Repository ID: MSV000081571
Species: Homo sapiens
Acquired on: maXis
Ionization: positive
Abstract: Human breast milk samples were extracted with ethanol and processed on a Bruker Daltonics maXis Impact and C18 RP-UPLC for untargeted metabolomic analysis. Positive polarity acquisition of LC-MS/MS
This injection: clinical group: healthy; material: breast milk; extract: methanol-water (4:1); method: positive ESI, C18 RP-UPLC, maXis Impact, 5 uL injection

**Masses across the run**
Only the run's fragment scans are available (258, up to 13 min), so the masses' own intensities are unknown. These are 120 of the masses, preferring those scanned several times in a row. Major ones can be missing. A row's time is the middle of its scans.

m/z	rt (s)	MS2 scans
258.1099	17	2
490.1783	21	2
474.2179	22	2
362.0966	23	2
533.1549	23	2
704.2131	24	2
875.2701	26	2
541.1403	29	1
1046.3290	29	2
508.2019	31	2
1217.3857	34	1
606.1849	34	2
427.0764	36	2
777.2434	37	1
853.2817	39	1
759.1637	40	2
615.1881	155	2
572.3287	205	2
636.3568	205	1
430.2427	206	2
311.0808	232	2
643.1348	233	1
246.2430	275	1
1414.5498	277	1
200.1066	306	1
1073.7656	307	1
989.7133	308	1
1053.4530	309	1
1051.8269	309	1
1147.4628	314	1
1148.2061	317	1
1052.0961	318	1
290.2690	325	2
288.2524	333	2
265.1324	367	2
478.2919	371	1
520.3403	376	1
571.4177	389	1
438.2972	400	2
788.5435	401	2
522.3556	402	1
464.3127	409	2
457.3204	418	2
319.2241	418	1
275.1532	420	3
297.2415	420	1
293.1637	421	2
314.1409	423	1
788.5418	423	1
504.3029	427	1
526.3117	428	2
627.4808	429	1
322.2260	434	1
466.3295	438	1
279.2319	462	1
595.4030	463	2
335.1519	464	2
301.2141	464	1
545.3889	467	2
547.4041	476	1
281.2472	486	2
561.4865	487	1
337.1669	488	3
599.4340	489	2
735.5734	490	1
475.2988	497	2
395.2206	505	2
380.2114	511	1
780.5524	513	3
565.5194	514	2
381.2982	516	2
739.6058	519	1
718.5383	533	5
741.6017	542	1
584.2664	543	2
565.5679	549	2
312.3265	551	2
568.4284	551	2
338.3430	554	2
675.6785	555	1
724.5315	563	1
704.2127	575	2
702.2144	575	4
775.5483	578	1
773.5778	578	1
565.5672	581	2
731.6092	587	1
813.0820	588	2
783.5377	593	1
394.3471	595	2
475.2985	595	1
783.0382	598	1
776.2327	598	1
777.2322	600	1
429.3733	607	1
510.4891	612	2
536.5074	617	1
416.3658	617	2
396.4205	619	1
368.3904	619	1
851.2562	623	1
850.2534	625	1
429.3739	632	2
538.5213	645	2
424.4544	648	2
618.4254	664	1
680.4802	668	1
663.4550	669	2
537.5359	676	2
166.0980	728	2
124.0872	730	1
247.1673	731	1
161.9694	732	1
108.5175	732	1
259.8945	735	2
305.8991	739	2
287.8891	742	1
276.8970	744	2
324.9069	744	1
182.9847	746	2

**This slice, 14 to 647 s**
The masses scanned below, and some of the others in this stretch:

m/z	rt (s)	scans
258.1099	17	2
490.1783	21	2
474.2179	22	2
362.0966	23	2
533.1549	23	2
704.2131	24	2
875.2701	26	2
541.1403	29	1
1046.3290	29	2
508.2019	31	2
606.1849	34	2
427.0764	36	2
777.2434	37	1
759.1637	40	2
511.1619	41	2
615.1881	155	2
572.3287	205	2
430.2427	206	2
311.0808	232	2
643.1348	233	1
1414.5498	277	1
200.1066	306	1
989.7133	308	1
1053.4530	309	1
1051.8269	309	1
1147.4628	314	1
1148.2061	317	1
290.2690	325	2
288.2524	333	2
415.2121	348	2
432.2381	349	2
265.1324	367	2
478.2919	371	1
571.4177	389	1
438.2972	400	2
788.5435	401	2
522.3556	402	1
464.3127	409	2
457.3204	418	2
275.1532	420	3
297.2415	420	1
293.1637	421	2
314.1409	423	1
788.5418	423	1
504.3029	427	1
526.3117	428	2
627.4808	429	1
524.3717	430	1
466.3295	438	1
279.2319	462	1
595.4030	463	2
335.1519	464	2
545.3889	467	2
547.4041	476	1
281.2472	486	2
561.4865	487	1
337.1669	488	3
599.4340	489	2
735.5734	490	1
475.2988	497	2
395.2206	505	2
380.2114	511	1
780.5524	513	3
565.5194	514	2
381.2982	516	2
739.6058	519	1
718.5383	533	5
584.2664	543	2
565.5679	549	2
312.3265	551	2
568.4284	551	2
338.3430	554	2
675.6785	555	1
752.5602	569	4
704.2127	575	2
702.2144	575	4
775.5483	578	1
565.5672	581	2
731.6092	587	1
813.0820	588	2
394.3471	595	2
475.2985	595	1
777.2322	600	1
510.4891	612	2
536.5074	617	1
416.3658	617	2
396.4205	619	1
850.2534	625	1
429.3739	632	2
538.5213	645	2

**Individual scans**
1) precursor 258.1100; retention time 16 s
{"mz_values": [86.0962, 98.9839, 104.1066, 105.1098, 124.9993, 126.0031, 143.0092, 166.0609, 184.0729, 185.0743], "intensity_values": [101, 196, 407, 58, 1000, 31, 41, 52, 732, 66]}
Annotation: Level 2: Glycero-3-phosphocholine | C8H20NO6P | [M+H]+ | C[N+](C)(C)CCOP(=O)([O-])OCC(O)CO.
Peaks:
- 184.0729 = C5H15NO4P+ phosphocholine head group
- 124.9993 = C2H6O4P+ (loss of C6H15NO2)
- 104.1066 = C5H14NO+ choline
- 98.9839 = H4O4P+ (loss of C8H17NO2)
- 86.0962 = C5H12N+ (loss of C3H9O6P)

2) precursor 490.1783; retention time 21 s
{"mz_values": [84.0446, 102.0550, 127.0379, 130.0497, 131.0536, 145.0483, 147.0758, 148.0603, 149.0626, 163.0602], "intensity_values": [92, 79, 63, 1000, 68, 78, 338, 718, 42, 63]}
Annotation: Likely magnesium adduct ion: MgC17H30N4O11+. Estimated probability 0.56.

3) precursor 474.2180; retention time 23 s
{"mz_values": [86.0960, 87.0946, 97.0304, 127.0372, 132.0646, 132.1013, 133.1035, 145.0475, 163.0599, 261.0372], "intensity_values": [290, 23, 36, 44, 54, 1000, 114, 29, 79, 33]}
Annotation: Low-mass fragments fit 132.0646 C5H10NO3+, 86.0960 C5H12N+. Commonly read as 86.0960 (leucine or isoleucine immonium), though other structures fit. Formula: undetermined. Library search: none.

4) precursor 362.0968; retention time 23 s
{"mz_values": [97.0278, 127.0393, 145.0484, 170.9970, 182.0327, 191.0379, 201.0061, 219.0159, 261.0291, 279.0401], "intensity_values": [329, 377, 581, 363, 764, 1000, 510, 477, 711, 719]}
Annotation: Mass differences fit C6H12O6 to 182.0327. Low-mass fragments fit 127.0393 C6H7O3+. Formula: undetermined. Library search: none.

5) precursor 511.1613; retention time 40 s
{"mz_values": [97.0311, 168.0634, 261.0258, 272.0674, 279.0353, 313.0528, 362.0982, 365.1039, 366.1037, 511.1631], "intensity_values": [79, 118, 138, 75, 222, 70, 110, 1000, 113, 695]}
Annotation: Ion C18H32NaO15+, likely [M+Na]+ of C18H32O15; structure open. A better scan would help confirm this. Estimated probability 0.76.
Peaks:
- 511.1631 = precursor
- 365.1039 = C12H22NaO11+ (loss of C6H10O4)
- 279.0353 = C9H11O10+

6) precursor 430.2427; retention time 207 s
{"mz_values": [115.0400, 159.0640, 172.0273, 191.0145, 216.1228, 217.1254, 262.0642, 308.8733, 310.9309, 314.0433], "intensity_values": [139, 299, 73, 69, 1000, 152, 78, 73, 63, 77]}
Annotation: Tentative composition C21H36NO8+. Estimated probability 0.54.
Peaks:
- 216.1228 = C10H18NO4+

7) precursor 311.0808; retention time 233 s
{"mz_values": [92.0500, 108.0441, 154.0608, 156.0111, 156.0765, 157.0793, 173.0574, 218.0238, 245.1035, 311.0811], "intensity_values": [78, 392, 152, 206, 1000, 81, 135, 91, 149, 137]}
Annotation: Likely Sulfadimethoxine, COc1cc(NS(=O)(=O)c2ccc(N)cc2)nc(OC)n1 (C12H14N4O4S, [M+H]+). Estimated probability 0.78.
Ranked candidates for C12H14N4O4S [M+H]+:
- Sulfadimethoxine, COc1cc(NS(=O)(=O)c2ccc(N)cc2)nc(OC)n1 0.78
- sulphamoprine, COc1cc(OC)nc(NS(=O)(=O)c2ccc(N)cc2)n1 0.09
- Sulfadoxine, COc1ncnc(NS(=O)(=O)c2ccc(N)cc2)c1OC 0.05
- not listed 0.08
Peaks:
- 311.0811 = precursor
- 245.1035 = C12H13N4O2+ (loss of H2O2S)
- 218.0238 = C6H8N3O4S+ (loss of C6H7N)
- 173.0574 = C9H7N3O+•
- 156.0765 = C6H10N3O2+ (loss of C6H5NO2S)
- 156.0111 = C6H6NO2S+ (loss of C6H9N3O2)
- 154.0608 = C6H8N3O2+ (loss of C6H7NO2S)
- 108.0441 = C6H6NO+
- 92.0500 = C6H6N+

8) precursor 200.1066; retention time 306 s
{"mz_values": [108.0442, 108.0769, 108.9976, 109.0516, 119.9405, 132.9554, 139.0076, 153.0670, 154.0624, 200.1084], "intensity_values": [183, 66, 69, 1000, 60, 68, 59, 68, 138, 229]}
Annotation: Ion C13H14NO+, likely [M+H]+ of C13H13NO; structure open. Estimated probability 0.98.
Peaks:
- 200.1084 = precursor
- 109.0516 = C6H7NO+•
- 108.0442 = C6H6NO+ (loss of C7H8)

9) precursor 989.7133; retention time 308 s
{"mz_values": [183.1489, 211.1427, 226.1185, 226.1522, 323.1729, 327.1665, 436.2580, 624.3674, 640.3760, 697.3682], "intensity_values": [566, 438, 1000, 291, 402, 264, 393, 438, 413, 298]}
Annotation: Formula: undetermined. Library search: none.

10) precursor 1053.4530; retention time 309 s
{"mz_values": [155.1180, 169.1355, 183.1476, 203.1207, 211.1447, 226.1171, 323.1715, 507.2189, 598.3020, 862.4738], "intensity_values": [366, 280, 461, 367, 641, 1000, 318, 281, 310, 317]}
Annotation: Low-mass fragments fit 155.1180 C8H15N2O+. Formula: undetermined. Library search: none.

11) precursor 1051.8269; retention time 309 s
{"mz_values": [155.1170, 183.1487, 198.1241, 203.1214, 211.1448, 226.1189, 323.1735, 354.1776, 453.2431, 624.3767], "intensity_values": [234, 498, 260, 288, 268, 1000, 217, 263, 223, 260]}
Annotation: Formula: undetermined. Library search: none.

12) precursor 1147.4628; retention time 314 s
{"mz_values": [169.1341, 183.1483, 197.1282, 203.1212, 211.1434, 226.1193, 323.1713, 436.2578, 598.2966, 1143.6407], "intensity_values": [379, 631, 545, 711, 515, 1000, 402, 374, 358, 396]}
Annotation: Low-mass fragments fit 169.1341 C9H17N2O+. Formula: undetermined. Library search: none.

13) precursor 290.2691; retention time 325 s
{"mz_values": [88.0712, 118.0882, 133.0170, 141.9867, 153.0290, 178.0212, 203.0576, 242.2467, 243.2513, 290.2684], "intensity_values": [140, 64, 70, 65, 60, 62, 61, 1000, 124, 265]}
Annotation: The ion is C16H36NO3+. A better scan would help confirm this. Estimated probability 0.92.
Peaks:
- 290.2684 = precursor
- 242.2467 = C15H32NO+ (loss of CH4O2)

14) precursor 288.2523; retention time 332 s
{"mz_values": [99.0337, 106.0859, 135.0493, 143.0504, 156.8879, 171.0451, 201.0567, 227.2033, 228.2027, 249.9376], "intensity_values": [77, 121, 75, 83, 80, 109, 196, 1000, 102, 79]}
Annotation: Tentative composition C16H34NO3+. Some main peaks are unassigned, so the spectrum may be mixed.

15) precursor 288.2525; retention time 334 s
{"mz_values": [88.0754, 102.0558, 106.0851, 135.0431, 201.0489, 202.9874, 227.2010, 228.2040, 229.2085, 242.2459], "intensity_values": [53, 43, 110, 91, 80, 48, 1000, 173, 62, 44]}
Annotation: The ion is C16H34NO3+. Estimated probability 0.99.
Peaks:
- 227.2010 = C14H27O2+ (loss of C2H7NO)
- 102.0558 = C4H8NO2+ (loss of C12H26O)
- 88.0754 = C4H10NO+

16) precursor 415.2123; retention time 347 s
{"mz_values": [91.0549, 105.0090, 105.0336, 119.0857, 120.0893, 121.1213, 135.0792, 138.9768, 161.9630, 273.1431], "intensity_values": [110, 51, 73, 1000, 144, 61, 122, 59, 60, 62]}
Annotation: Tentative composition C24H31O6+. Estimated probability 0.79.
Peaks:
- 119.0857 = C9H11+
- 105.0336 = C7H5O+
- 91.0549 = C7H7+

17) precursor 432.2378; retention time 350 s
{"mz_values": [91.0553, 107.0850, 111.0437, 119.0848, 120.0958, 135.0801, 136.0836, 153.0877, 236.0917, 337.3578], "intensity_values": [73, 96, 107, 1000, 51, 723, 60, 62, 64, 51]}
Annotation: Tentative composition C24H34NO6+. Estimated probability 0.53.
Peaks:
- 236.0917 = C12H14NO4+ (loss of C12H20O2)
- 135.0801 = C9H11O+
- 119.0848 = C9H11+
- 111.0437 = C6H7O2+
- 107.0850 = C8H11+

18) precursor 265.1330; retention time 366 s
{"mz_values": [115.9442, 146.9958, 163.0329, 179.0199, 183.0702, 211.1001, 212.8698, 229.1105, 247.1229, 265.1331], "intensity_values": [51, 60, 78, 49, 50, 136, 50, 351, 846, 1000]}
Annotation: Tentative composition C17H17N2O+. A better scan would help confirm this. Estimated probability 0.78.
Peaks:
- 265.1331 = precursor
- 247.1229 = C17H15N2+ (loss of H2O)
- 211.1001 = C14H13NO+•

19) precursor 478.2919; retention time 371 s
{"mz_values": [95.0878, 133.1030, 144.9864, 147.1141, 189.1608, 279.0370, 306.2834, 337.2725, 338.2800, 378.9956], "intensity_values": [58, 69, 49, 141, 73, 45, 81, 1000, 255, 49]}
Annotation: Fragments are those of a lysophosphatidylethanolamine. Mass fits LPE 18:2, C23H44NO7P, as [M+H]+.
Peaks:
- 338.2800 = C17H41NO3P+ (loss of C6H4O4)
- 337.2725 = C21H37O3+ (loss of C2H8NO4P)

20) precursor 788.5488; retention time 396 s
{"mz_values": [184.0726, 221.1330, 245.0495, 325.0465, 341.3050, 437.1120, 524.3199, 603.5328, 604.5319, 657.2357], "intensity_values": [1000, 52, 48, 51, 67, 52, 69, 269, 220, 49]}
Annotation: Ion C42H79NO10P+, likely [M+H]+ of C42H78NO10P; structure open. Estimated probability 0.92.
Peaks:
- 604.5319 = C38H70NO4+ (loss of C4H9O6P)
- 603.5328 = C39H71O4+ (loss of C3H8NO6P)
- 341.3050 = C21H41O3+
- 325.0465 = C14H14O7P+
- 221.1330 = C17H17+
- 184.0726 = C5H15NO4P+

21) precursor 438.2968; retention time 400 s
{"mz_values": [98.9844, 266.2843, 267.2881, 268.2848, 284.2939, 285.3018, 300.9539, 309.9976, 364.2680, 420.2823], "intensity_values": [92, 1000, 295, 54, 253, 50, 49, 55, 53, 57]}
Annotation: Probably LPE O-16:1, C21H44NO6P, as [M+H]+. A better scan would help confirm this. Estimated probability 0.71.
Peaks:
- 284.2939 = C18H38NO+ (loss of C3H7O5P)
- 266.2843 = C18H36N+ (loss of C3H9O6P)
- 98.9844 = H4O4P+

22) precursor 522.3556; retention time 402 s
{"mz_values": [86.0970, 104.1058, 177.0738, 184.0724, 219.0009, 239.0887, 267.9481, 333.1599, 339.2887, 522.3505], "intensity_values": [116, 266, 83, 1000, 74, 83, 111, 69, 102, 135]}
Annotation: LPC 18:1, C26H52NO7P, [M+H]+; lysophosphatidylcholine by its class-specific fragments. The chain is known only by its carbons and double bonds.
Peaks:
- 522.3505 = precursor
- 339.2887 = C21H39O3+ (loss of C5H14NO4P)
- 184.0724 = C5H15NO4P+
- 86.0970 = C5H12N+

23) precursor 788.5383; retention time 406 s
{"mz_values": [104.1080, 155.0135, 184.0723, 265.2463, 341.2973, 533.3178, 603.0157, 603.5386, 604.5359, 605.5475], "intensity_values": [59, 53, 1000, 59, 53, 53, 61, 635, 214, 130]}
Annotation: Ion C42H79NO10P+, likely [M+H]+ of C42H78NO10P; structure open. Estimated probability 0.92. Class: Glycerophospholipids.
Peaks:
- 605.5475 = C39H73O4+ (loss of C3H6NO6P)
- 184.0723 = C5H15NO4P+

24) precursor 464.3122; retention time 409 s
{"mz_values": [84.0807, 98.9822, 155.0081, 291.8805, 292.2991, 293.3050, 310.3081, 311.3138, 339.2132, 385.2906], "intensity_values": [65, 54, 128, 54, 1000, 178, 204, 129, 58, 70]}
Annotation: Probably LPE O-18:2, C23H46NO6P, as [M+H]+. A better scan would help confirm this. Estimated probability 0.71.
Peaks:
- 292.2991 = C20H38N+ (loss of C3H9O6P)
- 84.0807 = C5H10N+

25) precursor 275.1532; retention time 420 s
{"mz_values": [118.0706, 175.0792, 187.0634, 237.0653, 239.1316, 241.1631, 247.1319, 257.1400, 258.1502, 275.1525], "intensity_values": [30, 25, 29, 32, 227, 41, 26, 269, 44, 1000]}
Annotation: Mass differences fit 2 H2O to 239.1316. Formula: undetermined. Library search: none.

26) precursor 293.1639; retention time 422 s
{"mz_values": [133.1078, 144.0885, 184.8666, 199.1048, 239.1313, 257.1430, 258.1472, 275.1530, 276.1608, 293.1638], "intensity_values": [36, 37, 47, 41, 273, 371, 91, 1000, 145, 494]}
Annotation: Mass differences fit H2O to 275.1530, 2 H2O to 257.1430, 3 H2O to 239.1313. Formula: undetermined. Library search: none.

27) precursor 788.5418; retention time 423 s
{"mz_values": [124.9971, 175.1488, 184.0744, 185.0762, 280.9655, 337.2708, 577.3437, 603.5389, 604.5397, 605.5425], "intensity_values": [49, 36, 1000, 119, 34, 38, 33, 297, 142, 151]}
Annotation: The ion is C42H79NO10P+. A better scan would help confirm this.

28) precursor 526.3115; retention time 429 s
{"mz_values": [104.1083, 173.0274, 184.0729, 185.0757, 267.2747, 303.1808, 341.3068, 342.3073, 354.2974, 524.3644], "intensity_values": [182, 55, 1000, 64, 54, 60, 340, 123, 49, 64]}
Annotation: Probably LPS 18:0, C24H48NO9P, as [M+H]+. A better scan would help confirm this. Estimated probability 0.82.
Peaks:
- 303.1808 = C15H27O6+
- 184.0729 = C5H15NO4P+

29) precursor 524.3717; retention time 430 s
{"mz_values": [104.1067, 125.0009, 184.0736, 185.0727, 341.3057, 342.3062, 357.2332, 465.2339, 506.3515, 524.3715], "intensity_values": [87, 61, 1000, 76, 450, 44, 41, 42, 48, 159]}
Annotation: Lipid: LPC 18:0 (C26H54NO7P, [M+H]+). The spectrum gives chain length, not branching or attachment site.
Peaks:
- 524.3715 = precursor
- 341.3057 = C21H41O3+ (loss of C5H14NO4P)
- 184.0736 = C5H15NO4P+
- 104.1067 = C5H14NO+

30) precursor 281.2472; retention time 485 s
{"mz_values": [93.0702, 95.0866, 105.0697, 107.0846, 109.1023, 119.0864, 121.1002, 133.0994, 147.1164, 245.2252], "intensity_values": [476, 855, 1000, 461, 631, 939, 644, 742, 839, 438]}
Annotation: The ion is C18H33O2+. A better scan would help confirm this.

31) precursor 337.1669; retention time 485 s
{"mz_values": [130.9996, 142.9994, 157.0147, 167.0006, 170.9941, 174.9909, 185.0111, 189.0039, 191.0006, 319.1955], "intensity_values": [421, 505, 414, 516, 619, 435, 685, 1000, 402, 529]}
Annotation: Reads as metal adduct ion. A better scan would help confirm this. Estimated probability 0.69.

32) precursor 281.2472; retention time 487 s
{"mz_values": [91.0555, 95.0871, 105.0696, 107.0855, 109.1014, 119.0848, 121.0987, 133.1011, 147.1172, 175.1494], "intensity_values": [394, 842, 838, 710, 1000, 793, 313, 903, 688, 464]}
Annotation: The ion is C18H33O2+. Estimated probability 1.00.
Peaks:
- 147.1172 = C11H15+
- 133.1011 = C10H13+
- 119.0848 = C9H11+
- 109.1014 = C8H13+ (loss of C10H20O2)
- 107.0855 = C8H11+ (loss of C10H22O2)
- 105.0696 = C8H9+

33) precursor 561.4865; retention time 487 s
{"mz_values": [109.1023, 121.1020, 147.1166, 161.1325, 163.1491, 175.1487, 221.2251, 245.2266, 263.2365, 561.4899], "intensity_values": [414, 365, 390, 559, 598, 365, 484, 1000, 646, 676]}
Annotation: The ion is C36H65O4+. Estimated probability 0.99.
Peaks:
- 561.4899 = precursor
- 263.2365 = C18H31O+
- 245.2266 = C18H29+
- 221.2251 = C16H29+
- 175.1487 = C13H19+
- 161.1325 = C12H17+
- 147.1166 = C11H15+
- 121.1020 = C9H13+

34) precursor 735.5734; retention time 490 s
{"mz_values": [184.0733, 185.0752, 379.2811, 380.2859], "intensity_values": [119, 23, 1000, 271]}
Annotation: The ion is C42H80NaO8+. Estimated probability 0.95. Class: Glycerolipids.
Peaks:
- 379.2811 = C21H40NaO4+

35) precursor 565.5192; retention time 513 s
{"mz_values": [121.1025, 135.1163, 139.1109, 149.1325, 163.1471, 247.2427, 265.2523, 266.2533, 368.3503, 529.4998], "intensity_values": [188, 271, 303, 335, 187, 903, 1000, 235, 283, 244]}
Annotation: The ion is C36H69O4+. Estimated probability 1.00.
Peaks:
- 529.4998 = C36H65O2+ (loss of 2 H2O)
- 265.2523 = C18H33O+
- 247.2427 = C18H31+
- 163.1471 = C12H19+
- 149.1325 = C11H17+
- 139.1109 = C9H15O+
- 135.1163 = C10H15+

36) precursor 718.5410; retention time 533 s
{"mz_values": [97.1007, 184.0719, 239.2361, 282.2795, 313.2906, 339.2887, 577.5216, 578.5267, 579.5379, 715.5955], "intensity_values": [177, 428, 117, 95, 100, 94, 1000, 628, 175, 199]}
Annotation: The ion is C39H77NO8P+. Estimated probability 0.95. Class: Glycerophospholipids.
Peaks:
- 578.5267 = C33H73NO4P+ (loss of C6H4O4)
- 577.5216 = C37H69O4+ (loss of C2H8NO4P)
- 339.2887 = C21H39O3+
- 282.2795 = C18H36NO+
- 239.2361 = C16H31O+
- 97.1007 = C7H13+

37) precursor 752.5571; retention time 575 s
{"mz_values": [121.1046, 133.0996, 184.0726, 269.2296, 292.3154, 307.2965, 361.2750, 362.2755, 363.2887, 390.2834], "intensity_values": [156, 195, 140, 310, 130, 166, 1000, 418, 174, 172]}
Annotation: The ion is C43H79NO7P+. Estimated probability 0.92. Class: Glycerophospholipids.
Peaks:
- 363.2887 = C23H39O3+
- 361.2750 = C23H37O3+
- 184.0726 = C5H15NO4P+

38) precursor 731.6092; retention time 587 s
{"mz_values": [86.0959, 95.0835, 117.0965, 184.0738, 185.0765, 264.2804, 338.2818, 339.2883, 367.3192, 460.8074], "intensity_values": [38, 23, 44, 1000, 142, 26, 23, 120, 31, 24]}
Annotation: Fragments are those of a sphingomyelin. Mass fits SM 36:1;O2, C41H83N2O6P, as [M+H]+.
Peaks:
- 339.2883 = C21H39O3+
- 184.0738 = C5H15NO4P+

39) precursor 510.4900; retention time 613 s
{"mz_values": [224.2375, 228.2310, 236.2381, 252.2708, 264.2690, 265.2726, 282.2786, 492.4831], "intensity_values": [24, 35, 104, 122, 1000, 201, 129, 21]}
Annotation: Lipid: Cer 18:1;O2/14:0 (C32H63NO3, [M+H]+).
Peaks:
- 282.2786 = C18H36NO+
- 264.2690 = C18H34N+
- 236.2381 = C16H30N+

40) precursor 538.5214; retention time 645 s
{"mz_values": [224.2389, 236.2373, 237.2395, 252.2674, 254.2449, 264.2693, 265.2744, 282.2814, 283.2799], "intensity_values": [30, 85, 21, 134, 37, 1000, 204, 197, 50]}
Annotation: C34H67NO3, seen as [M+H]+: Cer 18:1;O2/16:0. Double-bond positions are not determined.
Peaks:
- 264.2693 = C18H34N+
- 252.2674 = C17H34N+

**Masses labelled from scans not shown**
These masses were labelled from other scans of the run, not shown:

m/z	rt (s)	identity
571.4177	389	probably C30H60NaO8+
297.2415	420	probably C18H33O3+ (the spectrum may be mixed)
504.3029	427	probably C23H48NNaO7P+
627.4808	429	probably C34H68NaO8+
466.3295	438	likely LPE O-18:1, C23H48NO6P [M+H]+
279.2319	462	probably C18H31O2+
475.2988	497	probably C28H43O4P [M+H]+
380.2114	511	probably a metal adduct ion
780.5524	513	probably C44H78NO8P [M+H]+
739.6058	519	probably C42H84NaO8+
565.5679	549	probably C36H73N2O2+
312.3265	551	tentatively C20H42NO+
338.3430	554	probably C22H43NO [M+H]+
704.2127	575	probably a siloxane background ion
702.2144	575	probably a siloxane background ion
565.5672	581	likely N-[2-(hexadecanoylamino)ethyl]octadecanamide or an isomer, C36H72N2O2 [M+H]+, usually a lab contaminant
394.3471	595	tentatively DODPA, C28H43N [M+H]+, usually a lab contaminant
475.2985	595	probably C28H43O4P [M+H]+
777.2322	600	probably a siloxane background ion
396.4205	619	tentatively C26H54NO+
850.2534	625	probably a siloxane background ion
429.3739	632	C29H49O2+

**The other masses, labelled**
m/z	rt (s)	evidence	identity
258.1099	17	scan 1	putatively Glycero-3-phosphocholine, C8H20NO6P [M+H]+
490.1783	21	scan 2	probably a magnesium adduct ion
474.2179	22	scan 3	no label
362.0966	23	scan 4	no label
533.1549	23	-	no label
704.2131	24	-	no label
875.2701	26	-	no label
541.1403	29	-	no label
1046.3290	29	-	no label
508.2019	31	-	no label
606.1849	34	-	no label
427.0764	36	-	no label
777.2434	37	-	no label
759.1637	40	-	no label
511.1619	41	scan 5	probably C18H32O15 [M+Na]+
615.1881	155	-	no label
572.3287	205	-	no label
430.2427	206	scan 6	tentatively C21H36NO8+
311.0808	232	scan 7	likely Sulfadimethoxine, C12H14N4O4S [M+H]+, often an added standard
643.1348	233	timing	probably [2M+Na]+ of the molecule that gives 311.0808 (likely Sulfadimethoxine), often an added standard
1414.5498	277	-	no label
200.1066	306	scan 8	probably C13H13NO [M+H]+
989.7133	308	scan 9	no label
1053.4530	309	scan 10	no label
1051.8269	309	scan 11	no label
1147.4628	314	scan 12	no label
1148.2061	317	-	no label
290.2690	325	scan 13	probably C16H36NO3+
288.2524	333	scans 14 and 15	tentatively C16H34NO3+ (the spectrum may be mixed)
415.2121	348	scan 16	tentatively C24H31O6+
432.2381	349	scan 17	tentatively C24H34NO6+
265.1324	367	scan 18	tentatively C17H17N2O+
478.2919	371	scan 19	LPE 18:2, C23H44NO7P [M+H]+
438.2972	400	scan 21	likely LPE O-16:1, C21H44NO6P [M+H]+
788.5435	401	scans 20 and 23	probably C42H78NO10P [M+H]+
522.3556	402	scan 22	LPC 18:1, C26H52NO7P [M+H]+
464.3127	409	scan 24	likely LPE O-18:2, C23H46NO6P [M+H]+
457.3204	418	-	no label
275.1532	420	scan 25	no label
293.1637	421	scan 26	no label
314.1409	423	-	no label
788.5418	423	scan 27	probably C42H79NO10P+
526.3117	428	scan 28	likely LPS 18:0, C24H48NO9P [M+H]+
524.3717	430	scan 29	LPC 18:0, C26H54NO7P [M+H]+
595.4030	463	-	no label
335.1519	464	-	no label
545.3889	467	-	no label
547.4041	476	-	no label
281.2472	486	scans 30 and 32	probably C18H33O2+
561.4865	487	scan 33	C36H65O4+
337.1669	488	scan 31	probably a metal adduct ion
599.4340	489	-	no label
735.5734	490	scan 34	C42H80NaO8+
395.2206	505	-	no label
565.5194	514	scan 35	C36H69O4+
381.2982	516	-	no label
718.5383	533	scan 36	C39H77NO8P+
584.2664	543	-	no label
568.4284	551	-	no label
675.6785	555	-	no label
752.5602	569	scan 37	C43H79NO7P+
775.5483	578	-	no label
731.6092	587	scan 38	SM 36:1;O2, C41H83N2O6P [M+H]+
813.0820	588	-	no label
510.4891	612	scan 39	Cer 18:1;O2/14:0, C32H63NO3 [M+H]+
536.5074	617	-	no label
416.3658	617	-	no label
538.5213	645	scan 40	putatively Cer 18:1;O2/16:0, C34H67NO3 [M+H]+

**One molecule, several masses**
- At 232 s, 2 masses probably come from one molecule, likely Sulfadimethoxine (C12H14N4O4S), often an added standard: 311.0808 [M+H]+ and 643.1348 [2M+Na]+.